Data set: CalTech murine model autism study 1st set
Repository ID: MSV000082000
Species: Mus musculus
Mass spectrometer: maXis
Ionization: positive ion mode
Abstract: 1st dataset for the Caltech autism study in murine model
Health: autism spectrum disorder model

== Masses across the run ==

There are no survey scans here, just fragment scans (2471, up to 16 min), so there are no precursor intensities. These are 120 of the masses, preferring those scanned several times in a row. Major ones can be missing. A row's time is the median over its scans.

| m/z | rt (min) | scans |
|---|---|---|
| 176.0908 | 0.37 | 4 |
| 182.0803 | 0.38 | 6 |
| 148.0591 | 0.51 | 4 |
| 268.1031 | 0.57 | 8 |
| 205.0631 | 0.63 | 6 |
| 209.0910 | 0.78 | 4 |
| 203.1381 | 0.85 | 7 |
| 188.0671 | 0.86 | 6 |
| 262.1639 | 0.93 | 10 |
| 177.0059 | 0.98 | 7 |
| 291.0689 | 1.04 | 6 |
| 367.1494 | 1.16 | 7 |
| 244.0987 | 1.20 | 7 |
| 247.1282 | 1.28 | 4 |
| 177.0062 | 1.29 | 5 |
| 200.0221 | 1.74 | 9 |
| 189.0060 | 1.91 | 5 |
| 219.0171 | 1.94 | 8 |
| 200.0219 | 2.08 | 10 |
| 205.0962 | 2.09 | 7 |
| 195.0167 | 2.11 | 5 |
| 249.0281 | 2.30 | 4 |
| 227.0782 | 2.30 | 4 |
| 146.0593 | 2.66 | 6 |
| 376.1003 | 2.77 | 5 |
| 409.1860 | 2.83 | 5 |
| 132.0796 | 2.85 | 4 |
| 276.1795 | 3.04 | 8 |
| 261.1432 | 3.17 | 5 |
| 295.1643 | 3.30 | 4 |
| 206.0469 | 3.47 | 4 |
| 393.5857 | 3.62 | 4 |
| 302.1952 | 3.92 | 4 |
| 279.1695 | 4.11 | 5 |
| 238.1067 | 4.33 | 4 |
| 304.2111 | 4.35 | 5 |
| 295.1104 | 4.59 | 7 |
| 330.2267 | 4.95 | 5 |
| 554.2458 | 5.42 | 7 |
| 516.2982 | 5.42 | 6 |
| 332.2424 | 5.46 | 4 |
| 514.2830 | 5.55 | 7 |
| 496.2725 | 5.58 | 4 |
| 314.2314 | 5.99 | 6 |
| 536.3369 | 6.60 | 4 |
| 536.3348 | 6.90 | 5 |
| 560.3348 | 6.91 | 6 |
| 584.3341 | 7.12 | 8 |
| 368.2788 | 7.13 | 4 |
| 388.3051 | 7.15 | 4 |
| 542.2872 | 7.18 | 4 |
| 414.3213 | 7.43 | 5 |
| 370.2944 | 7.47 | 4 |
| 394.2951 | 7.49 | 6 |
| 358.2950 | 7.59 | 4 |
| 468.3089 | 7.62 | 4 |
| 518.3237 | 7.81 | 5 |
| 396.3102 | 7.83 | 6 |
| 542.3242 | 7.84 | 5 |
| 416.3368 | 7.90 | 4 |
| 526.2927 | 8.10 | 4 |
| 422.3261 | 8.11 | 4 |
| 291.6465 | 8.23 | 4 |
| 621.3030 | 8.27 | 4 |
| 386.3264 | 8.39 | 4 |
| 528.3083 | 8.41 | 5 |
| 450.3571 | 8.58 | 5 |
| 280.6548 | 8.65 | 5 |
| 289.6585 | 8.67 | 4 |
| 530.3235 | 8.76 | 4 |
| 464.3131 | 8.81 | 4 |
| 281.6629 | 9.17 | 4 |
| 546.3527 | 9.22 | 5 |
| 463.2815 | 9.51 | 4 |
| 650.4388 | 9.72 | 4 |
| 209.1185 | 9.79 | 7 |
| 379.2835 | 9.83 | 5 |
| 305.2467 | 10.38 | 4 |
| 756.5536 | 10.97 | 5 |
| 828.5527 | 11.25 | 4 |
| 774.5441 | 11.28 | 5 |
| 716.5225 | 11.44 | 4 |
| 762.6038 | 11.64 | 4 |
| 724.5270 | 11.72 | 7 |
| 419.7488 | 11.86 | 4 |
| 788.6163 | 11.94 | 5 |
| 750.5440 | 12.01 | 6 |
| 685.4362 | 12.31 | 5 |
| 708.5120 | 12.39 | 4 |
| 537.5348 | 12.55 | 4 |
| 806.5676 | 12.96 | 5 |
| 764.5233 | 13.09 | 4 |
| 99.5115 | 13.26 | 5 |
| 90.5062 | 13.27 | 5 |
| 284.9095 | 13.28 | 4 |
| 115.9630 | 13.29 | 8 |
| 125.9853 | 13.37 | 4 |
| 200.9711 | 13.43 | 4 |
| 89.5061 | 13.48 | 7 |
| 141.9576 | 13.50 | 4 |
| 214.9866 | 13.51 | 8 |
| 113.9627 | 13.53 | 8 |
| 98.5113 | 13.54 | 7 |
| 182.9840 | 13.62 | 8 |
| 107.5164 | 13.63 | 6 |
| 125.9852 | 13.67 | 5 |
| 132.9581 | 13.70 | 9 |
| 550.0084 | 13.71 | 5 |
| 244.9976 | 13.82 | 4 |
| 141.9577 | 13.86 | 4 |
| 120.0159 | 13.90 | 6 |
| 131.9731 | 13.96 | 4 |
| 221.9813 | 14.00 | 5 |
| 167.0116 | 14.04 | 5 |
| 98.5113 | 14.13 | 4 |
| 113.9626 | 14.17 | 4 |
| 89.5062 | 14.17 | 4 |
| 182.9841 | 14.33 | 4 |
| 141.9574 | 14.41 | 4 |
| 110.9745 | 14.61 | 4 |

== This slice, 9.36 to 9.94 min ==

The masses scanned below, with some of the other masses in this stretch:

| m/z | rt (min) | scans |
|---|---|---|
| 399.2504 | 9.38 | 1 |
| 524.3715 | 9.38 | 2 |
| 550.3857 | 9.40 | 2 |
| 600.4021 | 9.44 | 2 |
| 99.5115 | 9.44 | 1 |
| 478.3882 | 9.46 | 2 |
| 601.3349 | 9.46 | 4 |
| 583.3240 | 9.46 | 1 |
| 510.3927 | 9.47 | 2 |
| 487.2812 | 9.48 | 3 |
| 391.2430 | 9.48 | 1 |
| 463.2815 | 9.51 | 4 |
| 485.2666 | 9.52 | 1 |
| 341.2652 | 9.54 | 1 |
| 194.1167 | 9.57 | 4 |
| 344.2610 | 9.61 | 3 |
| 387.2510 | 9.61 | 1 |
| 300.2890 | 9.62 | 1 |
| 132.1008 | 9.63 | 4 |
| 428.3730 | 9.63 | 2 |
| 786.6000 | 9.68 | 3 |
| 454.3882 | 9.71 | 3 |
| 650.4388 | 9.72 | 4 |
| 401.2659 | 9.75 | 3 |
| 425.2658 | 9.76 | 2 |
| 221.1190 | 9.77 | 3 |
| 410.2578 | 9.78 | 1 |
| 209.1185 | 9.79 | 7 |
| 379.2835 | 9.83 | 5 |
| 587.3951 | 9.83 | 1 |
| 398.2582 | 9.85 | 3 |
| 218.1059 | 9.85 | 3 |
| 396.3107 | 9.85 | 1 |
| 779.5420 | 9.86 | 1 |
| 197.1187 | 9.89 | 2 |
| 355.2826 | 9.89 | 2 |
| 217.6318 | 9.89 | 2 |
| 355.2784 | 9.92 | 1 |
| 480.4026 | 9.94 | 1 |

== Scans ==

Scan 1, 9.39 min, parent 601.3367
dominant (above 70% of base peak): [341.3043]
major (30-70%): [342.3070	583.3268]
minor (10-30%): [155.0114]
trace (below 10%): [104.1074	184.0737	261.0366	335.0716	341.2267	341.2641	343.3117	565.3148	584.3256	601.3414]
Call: Peaks explained: 341.3043 C21H41O3+, 341.2641 C20H37O4+. Lipid LPI 18:0 (C27H53O12P, [M+H]+); chains and positions are not fixed.

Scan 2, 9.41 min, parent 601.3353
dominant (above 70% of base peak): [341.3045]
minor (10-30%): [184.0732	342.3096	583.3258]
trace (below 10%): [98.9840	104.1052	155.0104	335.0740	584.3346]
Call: Lipid LPI 18:0 (C27H53O12P, [M+H]+); chains and positions are not fixed.

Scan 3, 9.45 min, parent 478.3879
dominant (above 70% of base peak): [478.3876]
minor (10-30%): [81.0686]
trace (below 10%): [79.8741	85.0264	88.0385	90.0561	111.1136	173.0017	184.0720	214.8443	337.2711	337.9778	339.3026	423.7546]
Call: Tentative composition C29H52NO4+. A better scan would help confirm this.

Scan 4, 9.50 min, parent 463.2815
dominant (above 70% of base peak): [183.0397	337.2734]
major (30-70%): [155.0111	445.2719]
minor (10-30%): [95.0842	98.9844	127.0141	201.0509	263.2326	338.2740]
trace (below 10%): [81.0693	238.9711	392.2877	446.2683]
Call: C23H44O7P+; most likely C23H43O7P as [M+H]+. No structure assigned. Class: Glycerophospholipids.
Structure candidates for C23H43O7P [M+H]+, most likely first: 50% CCCCCC=CCC=CCCCCCCCC(=O)OCC(O)COP(=O)(O)OCC | 3% CCCCCC=CCC=CCCCCCCCC(=O)OC(CO)COP(=O)(O)OCC (in silico) | 47% something else

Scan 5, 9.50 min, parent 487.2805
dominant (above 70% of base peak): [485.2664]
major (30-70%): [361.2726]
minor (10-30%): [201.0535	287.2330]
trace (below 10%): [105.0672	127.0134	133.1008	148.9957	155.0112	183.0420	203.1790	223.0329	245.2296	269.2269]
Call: Assigned product ions: 361.2726 C23H37O3+, 287.2330 C20H31O+, 201.0535 C12H9O3+, 127.0134 C2H8O4P+. C25H44O7P+; most likely C25H43O7P as [M+H]+. No structure assigned.

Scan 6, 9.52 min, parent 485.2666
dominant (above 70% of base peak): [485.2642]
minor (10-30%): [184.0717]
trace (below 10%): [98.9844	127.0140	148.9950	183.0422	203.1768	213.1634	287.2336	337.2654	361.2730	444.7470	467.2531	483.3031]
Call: Comes out with scan 4, and together they fit one molecule, C23H43O7P, as [M+H]+ there and [M+Na]+ here. Without that clue: Mass differences fit H2O to 467.2531. Candidate ion formulas, none certain: C24H41N2O6S+ 0.11. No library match.

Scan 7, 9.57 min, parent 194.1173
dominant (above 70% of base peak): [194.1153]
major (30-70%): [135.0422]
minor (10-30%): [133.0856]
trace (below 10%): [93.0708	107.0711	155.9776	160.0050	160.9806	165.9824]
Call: The ion is C11H16NO2+.

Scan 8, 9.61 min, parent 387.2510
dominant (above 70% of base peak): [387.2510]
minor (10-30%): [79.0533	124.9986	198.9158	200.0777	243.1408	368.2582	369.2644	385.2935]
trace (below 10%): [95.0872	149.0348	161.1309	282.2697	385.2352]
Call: Low-mass fragments fit 161.1309 C12H17+, 79.0533 C6H7+. No confident formula. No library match.

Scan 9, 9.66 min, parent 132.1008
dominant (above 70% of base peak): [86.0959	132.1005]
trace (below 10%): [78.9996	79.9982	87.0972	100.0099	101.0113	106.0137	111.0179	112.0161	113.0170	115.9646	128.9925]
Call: Mass differences fit CH2O2 to 86.0959. [M+H]+ of C6H13NO2; a weak lead is Leucine, CC(C)CC(N)C(=O)O or something close to it. Class: Carboxylic acids and derivatives. A better scan would help confirm this.

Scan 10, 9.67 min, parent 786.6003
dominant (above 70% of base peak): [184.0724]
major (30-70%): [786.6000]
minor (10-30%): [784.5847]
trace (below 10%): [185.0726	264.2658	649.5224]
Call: Lipid: PC 36:2 (C44H84NO8P, [M+H]+).

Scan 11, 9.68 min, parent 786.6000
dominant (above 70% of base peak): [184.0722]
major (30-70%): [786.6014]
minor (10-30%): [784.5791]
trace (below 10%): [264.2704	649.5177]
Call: Fragments are those of a phosphatidylcholine. Mass fits PC 36:2, C44H84NO8P, as [M+H]+.

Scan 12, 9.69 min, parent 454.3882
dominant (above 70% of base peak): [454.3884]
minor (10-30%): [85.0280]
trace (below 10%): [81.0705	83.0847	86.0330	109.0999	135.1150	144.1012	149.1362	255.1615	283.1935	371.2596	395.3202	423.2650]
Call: The ion is C27H52NO4+.

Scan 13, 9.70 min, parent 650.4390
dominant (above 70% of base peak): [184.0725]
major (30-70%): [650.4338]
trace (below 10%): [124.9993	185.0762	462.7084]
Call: C33H65NO9P+; most likely C33H64NO9P as [M+H]+. No structure assigned.

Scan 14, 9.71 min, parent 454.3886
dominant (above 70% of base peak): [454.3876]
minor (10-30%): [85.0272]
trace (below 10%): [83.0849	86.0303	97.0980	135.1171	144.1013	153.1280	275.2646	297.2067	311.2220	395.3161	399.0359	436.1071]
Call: Peaks explained: 144.1013 C7H14NO2+, 85.0272 C4H5O2+, 83.0849 C6H11+. Lipid: CAR 20:1 (C27H51NO4, [M+H]+).

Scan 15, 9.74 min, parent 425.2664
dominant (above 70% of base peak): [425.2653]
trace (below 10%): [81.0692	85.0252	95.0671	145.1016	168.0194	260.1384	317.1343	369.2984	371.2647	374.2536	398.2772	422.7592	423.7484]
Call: Tentative composition C25H38NaO4+. Another ion of the same compound would help confirm this.

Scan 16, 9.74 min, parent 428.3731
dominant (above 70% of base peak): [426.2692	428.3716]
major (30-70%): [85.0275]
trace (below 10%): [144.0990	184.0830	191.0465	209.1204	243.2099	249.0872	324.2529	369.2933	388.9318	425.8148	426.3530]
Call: Tentative composition C25H50NO4+.

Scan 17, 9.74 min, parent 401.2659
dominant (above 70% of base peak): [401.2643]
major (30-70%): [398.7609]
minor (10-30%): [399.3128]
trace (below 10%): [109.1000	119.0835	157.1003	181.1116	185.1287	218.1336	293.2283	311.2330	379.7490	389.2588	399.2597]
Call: Tentative composition C23H38NaO4+. Another ion of the same compound would help confirm this.

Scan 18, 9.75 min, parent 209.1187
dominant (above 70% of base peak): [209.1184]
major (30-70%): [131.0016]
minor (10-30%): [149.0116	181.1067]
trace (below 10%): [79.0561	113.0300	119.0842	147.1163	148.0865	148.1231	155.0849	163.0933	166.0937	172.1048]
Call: Low-mass fragments fit 155.0849 C12H11+, 147.1163 C11H15+. No confident formula. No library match.

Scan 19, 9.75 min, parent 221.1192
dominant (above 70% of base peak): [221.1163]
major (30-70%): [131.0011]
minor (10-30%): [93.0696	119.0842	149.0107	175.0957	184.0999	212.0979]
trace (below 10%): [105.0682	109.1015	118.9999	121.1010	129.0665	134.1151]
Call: Low-mass fragments fit 109.1015 C8H13+. No confident formula. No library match.

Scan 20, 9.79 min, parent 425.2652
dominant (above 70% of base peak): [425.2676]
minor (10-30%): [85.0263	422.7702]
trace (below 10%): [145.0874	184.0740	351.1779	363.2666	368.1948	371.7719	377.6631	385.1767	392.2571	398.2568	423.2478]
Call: No confident formula. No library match.

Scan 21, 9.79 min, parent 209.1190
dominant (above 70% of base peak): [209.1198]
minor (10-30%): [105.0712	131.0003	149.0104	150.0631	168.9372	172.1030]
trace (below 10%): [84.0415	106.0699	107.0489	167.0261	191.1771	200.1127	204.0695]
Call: No confident formula. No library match.

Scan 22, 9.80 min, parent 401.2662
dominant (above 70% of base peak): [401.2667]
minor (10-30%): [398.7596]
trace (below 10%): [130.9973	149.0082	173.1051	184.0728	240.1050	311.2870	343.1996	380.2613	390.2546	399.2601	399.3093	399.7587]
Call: The ion is C23H38NaO4+. Another ion of the same compound would help confirm this.

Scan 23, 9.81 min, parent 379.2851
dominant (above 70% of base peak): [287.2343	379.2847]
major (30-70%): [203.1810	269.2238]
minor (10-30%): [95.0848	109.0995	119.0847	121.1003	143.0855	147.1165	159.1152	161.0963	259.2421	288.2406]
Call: C23H39O4+; most likely C23H38O4 as [M+H]+. No structure assigned.

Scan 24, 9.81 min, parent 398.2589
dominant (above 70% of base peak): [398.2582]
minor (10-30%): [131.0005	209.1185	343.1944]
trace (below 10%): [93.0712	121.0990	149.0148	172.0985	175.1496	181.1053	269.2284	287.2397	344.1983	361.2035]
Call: No confident formula. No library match.

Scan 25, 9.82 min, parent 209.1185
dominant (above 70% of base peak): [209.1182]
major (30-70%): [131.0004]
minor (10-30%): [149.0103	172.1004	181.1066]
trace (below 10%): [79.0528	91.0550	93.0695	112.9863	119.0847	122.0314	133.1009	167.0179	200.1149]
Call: Low-mass fragments fit 133.1009 C10H13+, 93.0695 C7H9+. No confident formula. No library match.

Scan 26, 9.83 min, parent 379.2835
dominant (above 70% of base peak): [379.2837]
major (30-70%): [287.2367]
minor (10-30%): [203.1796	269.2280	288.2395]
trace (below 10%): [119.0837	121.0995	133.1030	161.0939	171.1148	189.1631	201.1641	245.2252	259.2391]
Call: C23H39O4+; most likely C23H38O4 as [M+H]+. No structure assigned.

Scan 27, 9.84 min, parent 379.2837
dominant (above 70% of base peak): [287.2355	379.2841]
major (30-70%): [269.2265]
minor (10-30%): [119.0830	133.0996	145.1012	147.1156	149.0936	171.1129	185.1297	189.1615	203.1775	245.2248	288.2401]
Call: C23H39O4+; most likely C23H38O4 as [M+H]+. No structure assigned. Class: Glycerolipids.

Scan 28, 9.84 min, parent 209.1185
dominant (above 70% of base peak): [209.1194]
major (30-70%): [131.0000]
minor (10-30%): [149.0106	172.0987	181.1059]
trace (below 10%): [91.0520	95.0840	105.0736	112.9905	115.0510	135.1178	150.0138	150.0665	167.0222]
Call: Mass differences fit C2H2O3 to 135.1178. No confident formula. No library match.

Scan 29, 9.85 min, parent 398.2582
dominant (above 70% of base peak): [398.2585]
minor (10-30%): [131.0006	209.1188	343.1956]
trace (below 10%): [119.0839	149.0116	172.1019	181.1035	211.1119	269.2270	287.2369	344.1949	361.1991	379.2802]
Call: No confident formula. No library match.

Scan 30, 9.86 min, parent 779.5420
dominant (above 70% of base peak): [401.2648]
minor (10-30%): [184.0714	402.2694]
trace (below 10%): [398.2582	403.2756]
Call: Comes out with scan 23, and together they fit one molecule, C23H38O4, as [M+H]+ there and [2M+Na]+ here. Tentatively the lipid MG 20:4 (C23H38O4, [2M+Na]+). Another ion of the same compound would help confirm this.

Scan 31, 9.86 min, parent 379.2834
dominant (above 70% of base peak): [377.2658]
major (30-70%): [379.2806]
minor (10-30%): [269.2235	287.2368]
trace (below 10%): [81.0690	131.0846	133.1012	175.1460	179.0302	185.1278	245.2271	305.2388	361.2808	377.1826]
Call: Comes out with scan 30, and together they fit one molecule, C23H38O4, as [2M+Na]+ there and [M+H]+ here. That would make the ion C23H39O4+.

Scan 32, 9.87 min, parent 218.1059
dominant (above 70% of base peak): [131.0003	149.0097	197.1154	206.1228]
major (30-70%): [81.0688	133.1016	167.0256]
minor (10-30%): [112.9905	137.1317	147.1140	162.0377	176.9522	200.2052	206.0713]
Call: Low-mass fragments fit 81.0688 C6H9+. No confident formula. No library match.

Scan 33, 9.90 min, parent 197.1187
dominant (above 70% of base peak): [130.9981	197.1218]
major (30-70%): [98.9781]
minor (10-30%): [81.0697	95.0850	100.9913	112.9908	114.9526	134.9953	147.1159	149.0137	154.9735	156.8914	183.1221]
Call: Low-mass fragments fit 81.0697 C6H9+. No confident formula. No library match.

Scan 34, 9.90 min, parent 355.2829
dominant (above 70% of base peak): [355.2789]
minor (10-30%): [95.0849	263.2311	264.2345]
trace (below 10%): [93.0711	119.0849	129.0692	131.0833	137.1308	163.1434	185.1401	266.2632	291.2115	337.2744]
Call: Tentative composition C21H39O4+.

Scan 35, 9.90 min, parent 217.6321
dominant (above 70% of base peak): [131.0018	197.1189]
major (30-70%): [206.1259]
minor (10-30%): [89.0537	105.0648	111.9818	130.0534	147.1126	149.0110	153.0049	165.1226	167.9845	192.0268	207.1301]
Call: No confident formula. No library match.

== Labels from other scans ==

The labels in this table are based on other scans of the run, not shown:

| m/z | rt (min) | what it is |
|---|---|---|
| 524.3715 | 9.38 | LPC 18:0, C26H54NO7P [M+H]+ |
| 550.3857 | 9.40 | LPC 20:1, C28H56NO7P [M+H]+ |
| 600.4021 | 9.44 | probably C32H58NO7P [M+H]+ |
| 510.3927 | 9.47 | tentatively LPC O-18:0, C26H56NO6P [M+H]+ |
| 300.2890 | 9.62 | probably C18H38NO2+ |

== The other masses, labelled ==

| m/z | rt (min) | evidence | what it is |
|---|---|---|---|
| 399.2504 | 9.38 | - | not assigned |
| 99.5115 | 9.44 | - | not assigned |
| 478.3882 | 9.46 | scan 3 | tentatively C29H52NO4+ |
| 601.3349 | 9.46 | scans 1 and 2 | LPI 18:0, C27H53O12P [M+H]+ |
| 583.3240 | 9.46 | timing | probably [M+H-H2O]+ of the molecule that gives 601.3349 (LPI 18:0) |
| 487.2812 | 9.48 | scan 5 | probably C25H43O7P [M+H]+ |
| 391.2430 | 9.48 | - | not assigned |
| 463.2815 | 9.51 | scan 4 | probably C23H43O7P [M+H]+ |
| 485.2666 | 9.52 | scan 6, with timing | probably [M+Na]+ of the molecule that gives 463.2815 (C23H43O7P) |
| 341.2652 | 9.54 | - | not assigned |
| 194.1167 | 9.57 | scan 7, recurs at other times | C11H16NO2+ (perhaps background, or a peak's tail) |
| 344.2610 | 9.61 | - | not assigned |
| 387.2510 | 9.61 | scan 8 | not assigned |
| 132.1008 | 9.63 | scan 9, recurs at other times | tentatively Leucine or an isomer, C6H13NO2 [M+H]+ (perhaps background, or a peak's tail) |
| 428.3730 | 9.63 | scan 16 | tentatively C25H50NO4+ |
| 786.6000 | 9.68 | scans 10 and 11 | PC 36:2, C44H84NO8P [M+H]+ |
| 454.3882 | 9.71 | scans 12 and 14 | CAR 20:1, C27H51NO4 [M+H]+ |
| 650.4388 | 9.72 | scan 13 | probably C33H64NO9P [M+H]+ |
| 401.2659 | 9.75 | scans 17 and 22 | tentatively C23H38NaO4+ |
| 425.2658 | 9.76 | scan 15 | tentatively C25H38NaO4+ |
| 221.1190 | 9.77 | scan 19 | not assigned |
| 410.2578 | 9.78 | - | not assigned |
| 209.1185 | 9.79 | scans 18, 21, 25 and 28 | not assigned |
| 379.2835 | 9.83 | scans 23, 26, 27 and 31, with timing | probably [M+H]+ of the molecule that gives 779.5420 (tentatively MG 20:4) |
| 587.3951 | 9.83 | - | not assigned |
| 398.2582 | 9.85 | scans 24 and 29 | not assigned |
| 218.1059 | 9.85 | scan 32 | not assigned |
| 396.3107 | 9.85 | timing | probably [M+NH4]+ of the molecule that gives 779.5420 (tentatively MG 20:4) |
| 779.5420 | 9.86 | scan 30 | tentatively MG 20:4, C23H38O4 [2M+Na]+ |
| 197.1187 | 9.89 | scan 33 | not assigned |
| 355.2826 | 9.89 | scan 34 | tentatively C21H39O4+ |
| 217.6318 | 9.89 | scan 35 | not assigned |
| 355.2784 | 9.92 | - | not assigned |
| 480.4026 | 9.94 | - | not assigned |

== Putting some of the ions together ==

- At 9.46 min, 2 masses probably come from one molecule, LPI 18:0 (C27H53O12P): 601.3349 [M+H]+ and 583.3240 [M+H-H2O]+.
- At 9.51 min, 2 masses probably come from one molecule, C23H43O7P: 463.2815 [M+H]+ and 485.2666 [M+Na]+.
- At 9.86 min, 3 masses probably come from one molecule, tentatively MG 20:4 (C23H38O4): 779.5420 [2M+Na]+, 379.2835 [M+H]+ and 396.3107 [M+NH4]+.